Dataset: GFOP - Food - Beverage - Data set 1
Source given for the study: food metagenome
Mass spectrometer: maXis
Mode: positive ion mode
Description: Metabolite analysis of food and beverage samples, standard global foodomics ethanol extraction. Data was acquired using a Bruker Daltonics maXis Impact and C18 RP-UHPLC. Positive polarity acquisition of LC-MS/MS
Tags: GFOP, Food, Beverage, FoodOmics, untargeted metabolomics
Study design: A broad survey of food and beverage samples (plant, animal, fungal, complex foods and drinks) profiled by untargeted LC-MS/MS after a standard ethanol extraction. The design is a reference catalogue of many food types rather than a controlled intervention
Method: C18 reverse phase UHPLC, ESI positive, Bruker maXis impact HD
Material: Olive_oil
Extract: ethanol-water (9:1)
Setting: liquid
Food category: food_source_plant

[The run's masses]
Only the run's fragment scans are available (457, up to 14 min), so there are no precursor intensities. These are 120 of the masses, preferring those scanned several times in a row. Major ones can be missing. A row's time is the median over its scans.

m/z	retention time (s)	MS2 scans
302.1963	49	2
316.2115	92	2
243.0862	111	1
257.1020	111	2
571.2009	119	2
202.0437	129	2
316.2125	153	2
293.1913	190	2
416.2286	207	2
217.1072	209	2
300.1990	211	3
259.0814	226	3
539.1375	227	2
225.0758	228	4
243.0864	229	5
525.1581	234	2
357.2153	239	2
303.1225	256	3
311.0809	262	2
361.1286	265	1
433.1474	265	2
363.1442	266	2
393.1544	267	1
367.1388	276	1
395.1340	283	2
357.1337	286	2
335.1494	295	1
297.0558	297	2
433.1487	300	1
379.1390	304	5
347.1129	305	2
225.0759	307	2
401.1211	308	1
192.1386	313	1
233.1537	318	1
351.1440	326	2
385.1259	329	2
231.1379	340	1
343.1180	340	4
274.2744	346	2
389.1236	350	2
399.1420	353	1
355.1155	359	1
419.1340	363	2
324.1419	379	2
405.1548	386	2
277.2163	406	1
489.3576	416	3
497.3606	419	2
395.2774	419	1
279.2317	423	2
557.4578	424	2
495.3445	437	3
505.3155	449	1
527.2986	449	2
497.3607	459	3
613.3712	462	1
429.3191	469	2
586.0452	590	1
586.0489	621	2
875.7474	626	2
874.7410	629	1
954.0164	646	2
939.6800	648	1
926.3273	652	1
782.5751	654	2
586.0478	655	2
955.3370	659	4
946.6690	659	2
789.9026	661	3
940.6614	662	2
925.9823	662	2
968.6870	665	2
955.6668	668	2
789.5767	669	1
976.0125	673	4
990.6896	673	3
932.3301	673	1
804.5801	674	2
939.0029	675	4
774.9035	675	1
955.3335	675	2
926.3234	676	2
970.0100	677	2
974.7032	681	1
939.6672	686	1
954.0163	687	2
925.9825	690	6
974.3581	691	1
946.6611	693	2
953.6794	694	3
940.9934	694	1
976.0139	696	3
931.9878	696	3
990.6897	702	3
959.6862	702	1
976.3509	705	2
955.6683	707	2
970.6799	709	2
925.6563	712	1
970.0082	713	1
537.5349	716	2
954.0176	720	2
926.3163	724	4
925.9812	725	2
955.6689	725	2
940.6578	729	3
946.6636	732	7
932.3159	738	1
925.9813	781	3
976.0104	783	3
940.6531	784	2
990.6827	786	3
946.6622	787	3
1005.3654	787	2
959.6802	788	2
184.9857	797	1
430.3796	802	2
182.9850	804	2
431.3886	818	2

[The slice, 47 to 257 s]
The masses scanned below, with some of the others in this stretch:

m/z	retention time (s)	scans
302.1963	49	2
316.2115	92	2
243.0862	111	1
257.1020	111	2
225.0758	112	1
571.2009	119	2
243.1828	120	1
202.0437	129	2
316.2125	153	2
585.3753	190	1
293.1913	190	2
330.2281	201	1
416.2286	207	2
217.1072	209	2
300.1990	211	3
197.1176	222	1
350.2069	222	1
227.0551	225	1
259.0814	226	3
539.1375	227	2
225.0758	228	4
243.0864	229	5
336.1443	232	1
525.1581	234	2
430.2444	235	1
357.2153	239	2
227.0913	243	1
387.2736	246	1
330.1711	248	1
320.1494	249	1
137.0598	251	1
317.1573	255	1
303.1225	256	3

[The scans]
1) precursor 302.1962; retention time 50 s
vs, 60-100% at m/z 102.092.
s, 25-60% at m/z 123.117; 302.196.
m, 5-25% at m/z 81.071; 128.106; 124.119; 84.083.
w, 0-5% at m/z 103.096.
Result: Tentatively CC1(C)CC(OC(=O)CCC(=O)O)CC(C)(C)N1CCO (C15H27NO5, [M+H]+).
Peaks:
m/z 302.196 C15H28NO5+ precursor
m/z 128.106 C7H14NO+
m/z 123.117 C9H15+
m/z 102.092 C5H12NO+
m/z 81.071 C6H9+
Possible structures for C15H27NO5 [M+H]+ (probability):
CC1(C)CC(OC(=O)CCC(=O)O)CC(C)(C)N1CCO: 66%
CC1(C)CC(O)CC(C)(C)N1CCOC(=O)CCC(=O)O: 5%
CCON1C(C)(C)CC(OC(=O)CCC(=O)O)CC1(C)C: 4%
CC(O)N1C(C)(C)CC(OC(=O)CCC(=O)O)CC1(C)C: 3%
none of these: 22%

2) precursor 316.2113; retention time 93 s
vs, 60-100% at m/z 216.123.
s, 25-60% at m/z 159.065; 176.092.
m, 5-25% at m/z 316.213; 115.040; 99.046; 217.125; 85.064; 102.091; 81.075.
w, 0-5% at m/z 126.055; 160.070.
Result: Tentatively COC(=O)CCC(=O)OCCN1C(C)(C)CC(O)CC1(C)C (C16H29NO5, [M+H]+).
Peaks:
m/z 316.213 C16H30NO5+ precursor
m/z 216.123 C10H18NO4+
m/z 176.092 C7H14NO4+
m/z 159.065 C7H11O4+
m/z 126.055 C6H8NO2+
m/z 115.040 C5H7O3+
m/z 102.091 C5H12NO+
Possible structures for C16H29NO5 [M+H]+ (probability):
COC(=O)CCC(=O)OCCN1C(C)(C)CC(O)CC1(C)C: 56%
C=C(CC(=O)OC)OOCCN1C(C)(C)CC(O)CC1(C)C: 6%
COC(=O)CCC(=O)OCCN1C(C)(C)CCC(O)C1(C)C: 3%
none of these: 35%

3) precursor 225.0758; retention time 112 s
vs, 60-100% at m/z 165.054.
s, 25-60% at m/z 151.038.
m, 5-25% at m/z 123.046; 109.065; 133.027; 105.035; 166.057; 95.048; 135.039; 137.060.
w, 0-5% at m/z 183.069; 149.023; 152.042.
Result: Ion formula probably C11H13O5+. This ion alone may not settle the call.
Peaks:
m/z 165.054 C9H9O3+ loss of C2H4O2
m/z 149.023 C8H5O3+ loss of C3H8O2
m/z 137.060 C8H9O2+ loss of C3H4O3
m/z 109.065 C7H9O+

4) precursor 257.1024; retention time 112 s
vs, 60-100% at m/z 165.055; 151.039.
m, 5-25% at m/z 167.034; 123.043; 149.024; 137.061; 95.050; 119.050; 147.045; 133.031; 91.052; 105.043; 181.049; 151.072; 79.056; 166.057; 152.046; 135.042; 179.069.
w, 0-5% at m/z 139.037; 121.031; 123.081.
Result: Mass differences fit C6H10O5 to 95.050. Candidate ion formulas, none certain: C12H17O6+, score 0.70. If right, neutral C12H16O6, [M+H]+. Under C12H17O6+: assigned product ions: 181.049 C9H9O4+, 167.034 C8H7O4+, 165.055 C9H9O3+, 151.039 C8H7O3+, 147.045 C9H7O2+, 119.050 C8H7O+, 95.050 C6H7O+.

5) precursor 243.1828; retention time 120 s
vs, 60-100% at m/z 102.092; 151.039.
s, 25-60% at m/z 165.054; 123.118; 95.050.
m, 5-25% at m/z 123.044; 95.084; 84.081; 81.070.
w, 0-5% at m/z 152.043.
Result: Small ions: 123.118 C9H15+, 102.092 C5H12NO+, 84.081 C5H10N+, 81.070 C6H9+.

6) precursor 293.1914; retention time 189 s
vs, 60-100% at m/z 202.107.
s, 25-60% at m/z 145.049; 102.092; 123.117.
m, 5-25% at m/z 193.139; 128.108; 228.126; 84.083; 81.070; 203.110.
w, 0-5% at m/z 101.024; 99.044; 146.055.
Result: Small ions: 123.117 C9H15+, 102.092 C5H12NO+, 81.070 C6H9+.

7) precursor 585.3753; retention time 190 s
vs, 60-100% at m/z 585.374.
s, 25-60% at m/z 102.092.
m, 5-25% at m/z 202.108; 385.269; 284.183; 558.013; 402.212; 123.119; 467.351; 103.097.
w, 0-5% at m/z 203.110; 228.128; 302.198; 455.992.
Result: Ion C30H53N2O9+, likely [M+H]+ of C30H52N2O9; structure open.
Peaks:
m/z 585.374 C30H53N2O9+ precursor
m/z 402.212 C19H32NO8+
m/z 385.269 C20H37N2O5+
m/z 302.198 C18H26N2O2+•
m/z 202.108 C9H16NO4+
m/z 102.092 C5H12NO+

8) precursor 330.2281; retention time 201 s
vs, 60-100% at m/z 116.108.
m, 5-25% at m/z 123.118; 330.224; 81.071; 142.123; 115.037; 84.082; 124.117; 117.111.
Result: Small ions: 116.108 C6H14NO+. Candidate ion formulas, none certain: C17H32NO5+, score 0.44.

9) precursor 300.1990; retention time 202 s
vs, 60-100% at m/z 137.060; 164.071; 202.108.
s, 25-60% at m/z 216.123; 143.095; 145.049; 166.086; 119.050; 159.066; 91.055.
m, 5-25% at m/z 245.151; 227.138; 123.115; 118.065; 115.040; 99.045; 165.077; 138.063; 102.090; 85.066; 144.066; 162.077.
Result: Small ions: 99.045 C5H7O2+, 91.055 C7H7+. Possible markers: 91.055 (benzyl or tropylium).

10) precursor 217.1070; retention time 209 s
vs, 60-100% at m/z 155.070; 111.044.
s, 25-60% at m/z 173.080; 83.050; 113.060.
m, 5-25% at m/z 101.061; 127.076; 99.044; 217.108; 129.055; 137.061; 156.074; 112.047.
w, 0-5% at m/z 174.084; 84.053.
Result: Tentatively Lactone G (AA-DEG), O=C1CCCCC(=O)OCCOCCO1 (C10H16O5, [M+H]+).
Peaks:
m/z 217.108 C10H17O5+ precursor
m/z 173.080 C8H13O4+ loss of C2H4O
m/z 155.070 C8H11O3+ loss of C2H6O2
m/z 129.055 C6H9O3+ loss of C4H8O2
m/z 127.076 C7H11O2+ loss of C3H6O3
m/z 113.060 C6H9O2+
m/z 111.044 C6H7O2+
m/z 101.061 C5H9O2+
m/z 99.044 C5H7O2+
m/z 83.050 C5H7O+
Possible structures for C10H16O5 [M+H]+ (probability):
Lactone G (AA-DEG), O=C1CCCCC(=O)OCCOCCO1: 61%
none of these: 39%

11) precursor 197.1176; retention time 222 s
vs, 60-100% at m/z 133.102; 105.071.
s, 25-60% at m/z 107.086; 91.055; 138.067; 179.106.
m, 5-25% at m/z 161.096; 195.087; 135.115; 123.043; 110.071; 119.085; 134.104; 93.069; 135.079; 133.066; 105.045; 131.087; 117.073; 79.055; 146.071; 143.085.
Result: Tentatively Loliolide, CC1(C)CC(O)CC2(C)OC(=O)C=C12 (C11H16O3, [M+H]+). This scan alone may not settle the call.
Peaks:
m/z 161.096 C11H13O+ loss of 2 H2O
m/z 143.085 C11H11+ loss of 3 H2O
m/z 138.067 C8H10O2+•
m/z 133.102 C10H13+ loss of CH2O2 + H2O
m/z 133.066 C9H9O+
m/z 131.087 C10H11+
m/z 119.085 C9H11+ loss of C2H6O3
m/z 107.086 C8H11+ loss of C3H6O3
m/z 105.071 C8H9+ loss of C3H8O3
m/z 93.069 C7H9+
m/z 79.055 C6H7+
Possible structures for C11H16O3 [M+H]+ (probability):
Loliolide, CC1(C)CC(O)CC2(C)OC(=O)C=C12: 61%
CC1(C)CC2=CC(=O)OC2C(C)(O)C1: 5%
none of these: 34%

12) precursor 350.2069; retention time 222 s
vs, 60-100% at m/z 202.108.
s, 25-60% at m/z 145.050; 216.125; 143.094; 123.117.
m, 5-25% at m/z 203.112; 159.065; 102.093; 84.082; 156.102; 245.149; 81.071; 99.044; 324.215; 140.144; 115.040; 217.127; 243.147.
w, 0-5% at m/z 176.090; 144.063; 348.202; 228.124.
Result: [M+H]+ of C18H27N3O4; a weak lead is Ile-Ala-Phe, CCC(C)C(N)C(=O)NC(C)C(=O)NC(Cc1ccccc1)C(=O)O or something close to it. This scan alone may not settle the call.
Peaks:
m/z 245.149 C11H21N2O4+
m/z 228.124 C11H18NO4+
m/z 202.108 C9H16NO4+
m/z 159.065 C7H11O4+
m/z 156.102 C8H14NO2+
m/z 145.050 C6H9O4+
m/z 140.144 C9H18N+
m/z 123.117 C9H15+
m/z 99.044 C5H7O2+

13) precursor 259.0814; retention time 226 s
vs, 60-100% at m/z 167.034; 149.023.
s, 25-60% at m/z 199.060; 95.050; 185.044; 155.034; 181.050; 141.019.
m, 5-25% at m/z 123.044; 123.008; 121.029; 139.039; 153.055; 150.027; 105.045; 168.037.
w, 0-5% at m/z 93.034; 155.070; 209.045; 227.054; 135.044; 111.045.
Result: Composition C11H15O7+; not identified further.
Peaks:
m/z 209.045 C10H9O5+
m/z 199.060 C9H11O5+ loss of C2H4O2
m/z 185.044 C8H9O5+ loss of C3H6O2
m/z 181.050 C9H9O4+ loss of C2H6O3
m/z 167.034 C8H7O4+ loss of C3H8O3
m/z 155.070 C8H11O3+
m/z 155.034 C7H7O4+
m/z 153.055 C8H9O3+
m/z 149.023 C8H5O3+
m/z 141.019 C6H5O4+
m/z 139.039 C7H7O3+
m/z 123.044 C7H7O2+
m/z 121.029 C7H5O2+
m/z 95.050 C6H7O+
m/z 93.034 C6H5O+

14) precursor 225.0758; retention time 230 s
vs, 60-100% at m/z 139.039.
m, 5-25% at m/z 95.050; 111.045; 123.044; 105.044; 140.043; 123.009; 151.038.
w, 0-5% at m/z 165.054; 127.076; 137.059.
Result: Composition C11H13O5+; not identified further.
Peaks:
m/z 165.054 C9H9O3+ loss of C2H4O2
m/z 139.039 C7H7O3+ loss of C4H6O2
m/z 123.044 C7H7O2+
m/z 111.045 C6H7O2+
m/z 95.050 C6H7O+
Possible structures for C11H14O6 [M+H-H2O]+ (probability):
Elenolic acid, COC(=O)C1=COC(C)C(C=O)C1CC(=O)O: 32%
COC(=O)C1=COC(O)C2C(C)OC(=O)CC12: 3%
none of these: 65%

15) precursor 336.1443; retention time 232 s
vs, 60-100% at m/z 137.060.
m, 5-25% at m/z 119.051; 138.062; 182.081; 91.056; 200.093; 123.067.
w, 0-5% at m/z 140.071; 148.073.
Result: Ion formula probably C17H22NO6+.
Peaks:
m/z 200.093 C9H14NO4+
m/z 182.081 C9H12NO3+
m/z 140.071 C7H10NO2+
m/z 137.060 C8H9O2+

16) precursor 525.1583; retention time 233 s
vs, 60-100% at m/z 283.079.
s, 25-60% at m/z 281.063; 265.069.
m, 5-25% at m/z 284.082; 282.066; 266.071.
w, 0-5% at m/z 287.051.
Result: Ion formula probably C22H30NaO13+. This ion alone may not settle the call.
Peaks:
m/z 283.079 C11H16NaO7+
m/z 281.063 C11H14NaO7+
m/z 265.069 C11H14NaO6+

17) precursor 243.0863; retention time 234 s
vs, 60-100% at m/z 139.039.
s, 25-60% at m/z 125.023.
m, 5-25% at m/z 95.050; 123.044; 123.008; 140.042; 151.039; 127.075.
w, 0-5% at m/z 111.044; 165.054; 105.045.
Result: Ion C11H15O6+, likely [M+H]+ of C11H14O6; structure open.
Peaks:
m/z 151.039 C8H7O3+ loss of C3H8O3
m/z 139.039 C7H7O3+
m/z 127.075 C7H11O2+
m/z 125.023 C6H5O3+
m/z 123.044 C7H7O2+
m/z 95.050 C6H7O+
Possible structures for C11H14O6 [M+H]+ (probability):
Elenolic acid, COC(=O)C1=COC(C)C(C=O)C1CC(=O)O: 18%
COC(=O)C1=COC(O)C2C(C)OC(=O)CC12: 10%
none of these: 72%

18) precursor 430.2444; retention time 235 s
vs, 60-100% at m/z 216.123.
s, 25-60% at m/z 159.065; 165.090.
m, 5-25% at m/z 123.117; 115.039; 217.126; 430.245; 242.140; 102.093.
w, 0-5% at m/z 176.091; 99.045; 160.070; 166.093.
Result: Likely COC(=O)CCC(=O)OCCN1C(C)(C)CC(OC(=O)CCC(=O)OC)CC1(C)C (C21H35NO8, [M+H]+). Likely class: Carboxylic acids and derivatives.
Peaks:
m/z 430.245 C21H36NO8+ precursor
m/z 216.123 C10H18NO4+
m/z 176.091 C7H14NO4+
m/z 165.090 C10H13O2+
m/z 159.065 C7H11O4+ (*CCOC(=O)CCC(=O)OC)
m/z 123.117 C9H15+
m/z 115.039 C5H7O3+ (*C(=O)CCC(=O)OC)
m/z 99.045 C5H7O2+
Possible structures for C21H35NO8 [M+H]+ (probability):
COC(=O)CCC(=O)OCCN1C(C)(C)CC(OC(=O)CCC(=O)OC)CC1(C)C: 77%
none of these: 23%

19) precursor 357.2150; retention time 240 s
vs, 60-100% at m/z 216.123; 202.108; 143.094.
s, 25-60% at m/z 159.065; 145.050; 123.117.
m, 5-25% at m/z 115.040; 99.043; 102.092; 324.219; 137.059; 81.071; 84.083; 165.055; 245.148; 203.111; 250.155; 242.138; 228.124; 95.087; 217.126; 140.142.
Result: Reads as magnesium adduct ion (MgC17H34N2O2Cl+).

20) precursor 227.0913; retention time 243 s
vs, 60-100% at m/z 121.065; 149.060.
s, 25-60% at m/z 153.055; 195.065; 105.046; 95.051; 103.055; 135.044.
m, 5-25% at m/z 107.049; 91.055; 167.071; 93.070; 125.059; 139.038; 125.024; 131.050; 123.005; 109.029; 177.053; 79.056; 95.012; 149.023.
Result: Ion C11H15O5+, likely [M+H]+ of C11H14O5; structure open.
Peaks:
m/z 195.065 C10H11O4+ loss of CH4O
m/z 167.071 C9H11O3+ loss of C2H4O2
m/z 153.055 C8H9O3+ loss of C3H6O2
m/z 149.060 C9H9O2+ loss of C2H6O3
m/z 149.023 C8H5O3+
m/z 139.038 C7H7O3+ loss of C4H8O2
m/z 135.044 C8H7O2+ loss of C3H8O3
m/z 131.050 C9H7O+
m/z 125.059 C7H9O2+
m/z 125.024 C6H5O3+
m/z 121.065 C8H9O+
m/z 109.029 C6H5O2+
m/z 107.049 C7H7O+
m/z 103.055 C8H7+
m/z 95.012 C5H3O2+
m/z 93.070 C7H9+
m/z 91.055 C7H7+

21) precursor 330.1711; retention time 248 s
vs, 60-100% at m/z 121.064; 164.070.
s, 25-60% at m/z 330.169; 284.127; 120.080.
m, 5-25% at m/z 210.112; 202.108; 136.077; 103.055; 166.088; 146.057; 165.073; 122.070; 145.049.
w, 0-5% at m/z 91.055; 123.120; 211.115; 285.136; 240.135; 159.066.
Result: Ion formula probably C19H24NO4+.
Peaks:
m/z 330.169 C19H24NO4+ precursor
m/z 210.112 C11H16NO3+
m/z 202.108 C9H16NO4+
m/z 164.070 C9H10NO2+
m/z 145.049 C6H9O4+
m/z 121.064 C8H9O+
m/z 120.080 C8H10N+
m/z 103.055 C8H7+
m/z 91.055 C7H7+

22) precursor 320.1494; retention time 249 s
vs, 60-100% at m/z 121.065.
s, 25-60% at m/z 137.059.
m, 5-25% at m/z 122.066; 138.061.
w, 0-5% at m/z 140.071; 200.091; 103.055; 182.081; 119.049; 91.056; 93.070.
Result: Ion formula probably C17H22NO5+. This scan alone may not settle the call.
Peaks:
m/z 200.091 C9H14NO4+
m/z 182.081 C9H12NO3+
m/z 140.071 C7H10NO2+
m/z 137.059 C8H9O2+
m/z 121.065 C8H9O+
m/z 103.055 C8H7+

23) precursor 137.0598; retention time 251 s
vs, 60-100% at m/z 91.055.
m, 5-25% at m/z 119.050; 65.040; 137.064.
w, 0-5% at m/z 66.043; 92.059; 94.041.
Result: Ion C8H9O2+, likely [M+H]+ of C8H8O2; structure open.
Peaks:
m/z 119.050 C8H7O+ loss of H2O
m/z 91.055 C7H7+ loss of CH2O2
Possible structures for C8H8O2 [M+H]+ (probability):
3,4-Dihydroxystyrene, C=Cc1ccc(O)c(O)c1: 8%
2-hydroxy-3-methylcyclohepta-2,4,6-trien-1-one, Cc1ccccc(=O)c1O: 4%
2'-Hydroxyacetophenone, CC(=O)c1ccccc1O: 3%
Phenylacetic acid, O=C(O)Cc1ccccc1: 3%
none of these: 82%

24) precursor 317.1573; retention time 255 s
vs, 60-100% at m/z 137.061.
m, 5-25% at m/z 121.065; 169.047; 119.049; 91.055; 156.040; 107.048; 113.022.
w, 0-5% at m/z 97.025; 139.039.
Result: Small ions: 137.061 C8H9O2+, 121.065 C8H9O+, 91.055 C7H7+.

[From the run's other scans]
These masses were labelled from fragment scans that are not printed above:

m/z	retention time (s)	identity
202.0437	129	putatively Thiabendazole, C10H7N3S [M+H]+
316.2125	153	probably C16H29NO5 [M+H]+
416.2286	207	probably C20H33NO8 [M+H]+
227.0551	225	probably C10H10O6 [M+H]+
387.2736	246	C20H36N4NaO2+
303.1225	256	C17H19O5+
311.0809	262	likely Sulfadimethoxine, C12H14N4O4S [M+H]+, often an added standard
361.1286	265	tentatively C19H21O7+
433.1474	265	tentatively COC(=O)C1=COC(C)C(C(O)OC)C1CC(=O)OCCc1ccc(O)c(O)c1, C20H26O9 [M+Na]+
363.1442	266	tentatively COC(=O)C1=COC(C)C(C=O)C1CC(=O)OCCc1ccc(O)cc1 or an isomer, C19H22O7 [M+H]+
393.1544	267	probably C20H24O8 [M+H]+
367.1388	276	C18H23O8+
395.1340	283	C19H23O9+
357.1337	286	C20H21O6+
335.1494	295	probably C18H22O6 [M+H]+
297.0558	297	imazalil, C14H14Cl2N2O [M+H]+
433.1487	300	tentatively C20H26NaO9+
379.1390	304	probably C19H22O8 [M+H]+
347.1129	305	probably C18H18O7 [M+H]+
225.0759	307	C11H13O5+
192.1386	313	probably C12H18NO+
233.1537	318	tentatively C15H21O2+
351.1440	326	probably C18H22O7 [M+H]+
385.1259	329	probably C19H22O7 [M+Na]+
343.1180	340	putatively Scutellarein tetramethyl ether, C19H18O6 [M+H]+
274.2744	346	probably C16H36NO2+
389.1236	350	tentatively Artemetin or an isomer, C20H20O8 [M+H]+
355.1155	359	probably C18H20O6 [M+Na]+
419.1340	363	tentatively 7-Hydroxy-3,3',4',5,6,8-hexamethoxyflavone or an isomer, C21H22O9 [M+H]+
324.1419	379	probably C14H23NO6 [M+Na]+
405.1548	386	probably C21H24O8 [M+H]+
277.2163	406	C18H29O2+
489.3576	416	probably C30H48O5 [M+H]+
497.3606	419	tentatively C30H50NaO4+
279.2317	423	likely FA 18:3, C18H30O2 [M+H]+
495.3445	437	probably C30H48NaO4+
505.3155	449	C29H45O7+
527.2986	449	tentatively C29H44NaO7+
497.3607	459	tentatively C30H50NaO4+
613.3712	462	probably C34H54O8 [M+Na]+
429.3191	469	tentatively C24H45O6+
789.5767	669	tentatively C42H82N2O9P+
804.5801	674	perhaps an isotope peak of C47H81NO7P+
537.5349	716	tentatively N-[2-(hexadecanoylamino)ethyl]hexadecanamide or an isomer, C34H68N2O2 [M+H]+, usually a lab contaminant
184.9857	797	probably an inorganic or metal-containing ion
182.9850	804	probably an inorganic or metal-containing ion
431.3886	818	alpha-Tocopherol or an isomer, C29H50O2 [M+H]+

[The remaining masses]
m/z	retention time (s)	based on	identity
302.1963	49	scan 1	tentatively CC1(C)CC(OC(=O)CCC(=O)O)CC(C)(C)N1CCO, C15H27NO5 [M+H]+, usually a lab contaminant
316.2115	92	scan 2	tentatively COC(=O)CCC(=O)OCCN1C(C)(C)CC(O)CC1(C)C, C16H29NO5 [M+H]+, usually a lab contaminant
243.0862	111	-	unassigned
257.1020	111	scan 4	unassigned
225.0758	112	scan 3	tentatively C11H13O5+
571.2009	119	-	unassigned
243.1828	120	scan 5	unassigned
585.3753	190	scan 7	probably C30H52N2O9 [M+H]+
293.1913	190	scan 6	unassigned
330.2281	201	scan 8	unassigned
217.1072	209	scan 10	tentatively Lactone G (AA-DEG), C10H16O5 [M+H]+, usually a lab contaminant
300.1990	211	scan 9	unassigned
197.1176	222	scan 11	tentatively Loliolide, C11H16O3 [M+H]+
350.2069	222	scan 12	tentatively Ile-Ala-Phe or an isomer, C18H27N3O4 [M+H]+
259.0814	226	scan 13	C11H15O7+
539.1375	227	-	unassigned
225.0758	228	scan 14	C11H13O5+
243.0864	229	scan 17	probably C11H14O6 [M+H]+
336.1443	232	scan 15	tentatively C17H22NO6+
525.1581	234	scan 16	tentatively C22H30NaO13+
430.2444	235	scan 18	likely COC(=O)CCC(=O)OCCN1C(C)(C)CC(OC(=O)CCC(=O)OC)CC1(C)C, C21H35NO8 [M+H]+, usually a lab contaminant
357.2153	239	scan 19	probably a magnesium adduct ion
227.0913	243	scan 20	probably C11H14O5 [M+H]+
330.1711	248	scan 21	tentatively C19H24NO4+
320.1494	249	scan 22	tentatively C17H22NO5+
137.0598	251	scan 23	probably C8H8O2 [M+H]+
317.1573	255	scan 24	unassigned
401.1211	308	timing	probably [M+Na]+ of the molecule that gives 379.1390 (C19H22O8)
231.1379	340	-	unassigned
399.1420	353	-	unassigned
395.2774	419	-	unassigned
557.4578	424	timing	probably [2M+H]+ of the molecule that gives 279.2317 (likely FA 18:3)
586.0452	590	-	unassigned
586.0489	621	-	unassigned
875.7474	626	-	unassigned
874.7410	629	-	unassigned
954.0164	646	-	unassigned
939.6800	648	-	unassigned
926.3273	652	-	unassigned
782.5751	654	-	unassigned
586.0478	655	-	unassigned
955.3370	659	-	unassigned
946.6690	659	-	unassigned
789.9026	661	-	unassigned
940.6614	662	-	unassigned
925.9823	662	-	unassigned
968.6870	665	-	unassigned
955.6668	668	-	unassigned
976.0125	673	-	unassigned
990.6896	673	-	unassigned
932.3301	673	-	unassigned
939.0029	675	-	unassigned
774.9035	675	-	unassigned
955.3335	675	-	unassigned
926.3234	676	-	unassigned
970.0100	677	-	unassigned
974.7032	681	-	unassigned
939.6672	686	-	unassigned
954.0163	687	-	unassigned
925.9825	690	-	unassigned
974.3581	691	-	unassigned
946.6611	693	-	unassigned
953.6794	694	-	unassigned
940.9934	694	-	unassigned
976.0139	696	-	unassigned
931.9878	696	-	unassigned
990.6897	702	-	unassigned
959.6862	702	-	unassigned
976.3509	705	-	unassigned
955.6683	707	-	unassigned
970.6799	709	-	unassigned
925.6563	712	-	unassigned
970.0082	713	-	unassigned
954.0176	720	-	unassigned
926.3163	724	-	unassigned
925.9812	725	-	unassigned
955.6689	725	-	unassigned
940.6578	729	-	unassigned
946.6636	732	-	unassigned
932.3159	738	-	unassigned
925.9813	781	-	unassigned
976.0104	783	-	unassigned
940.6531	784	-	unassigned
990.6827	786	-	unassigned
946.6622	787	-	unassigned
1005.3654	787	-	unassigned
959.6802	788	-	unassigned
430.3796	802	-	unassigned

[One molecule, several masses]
- At 304 s, 2 masses probably come from one molecule, C19H22O8: 379.1390 [M+H]+ and 401.1211 [M+Na]+.
- At 423 s, 2 masses probably come from one molecule, likely FA 18:3 (C18H30O2): 279.2317 [M+H]+ and 557.4578 [2M+H]+.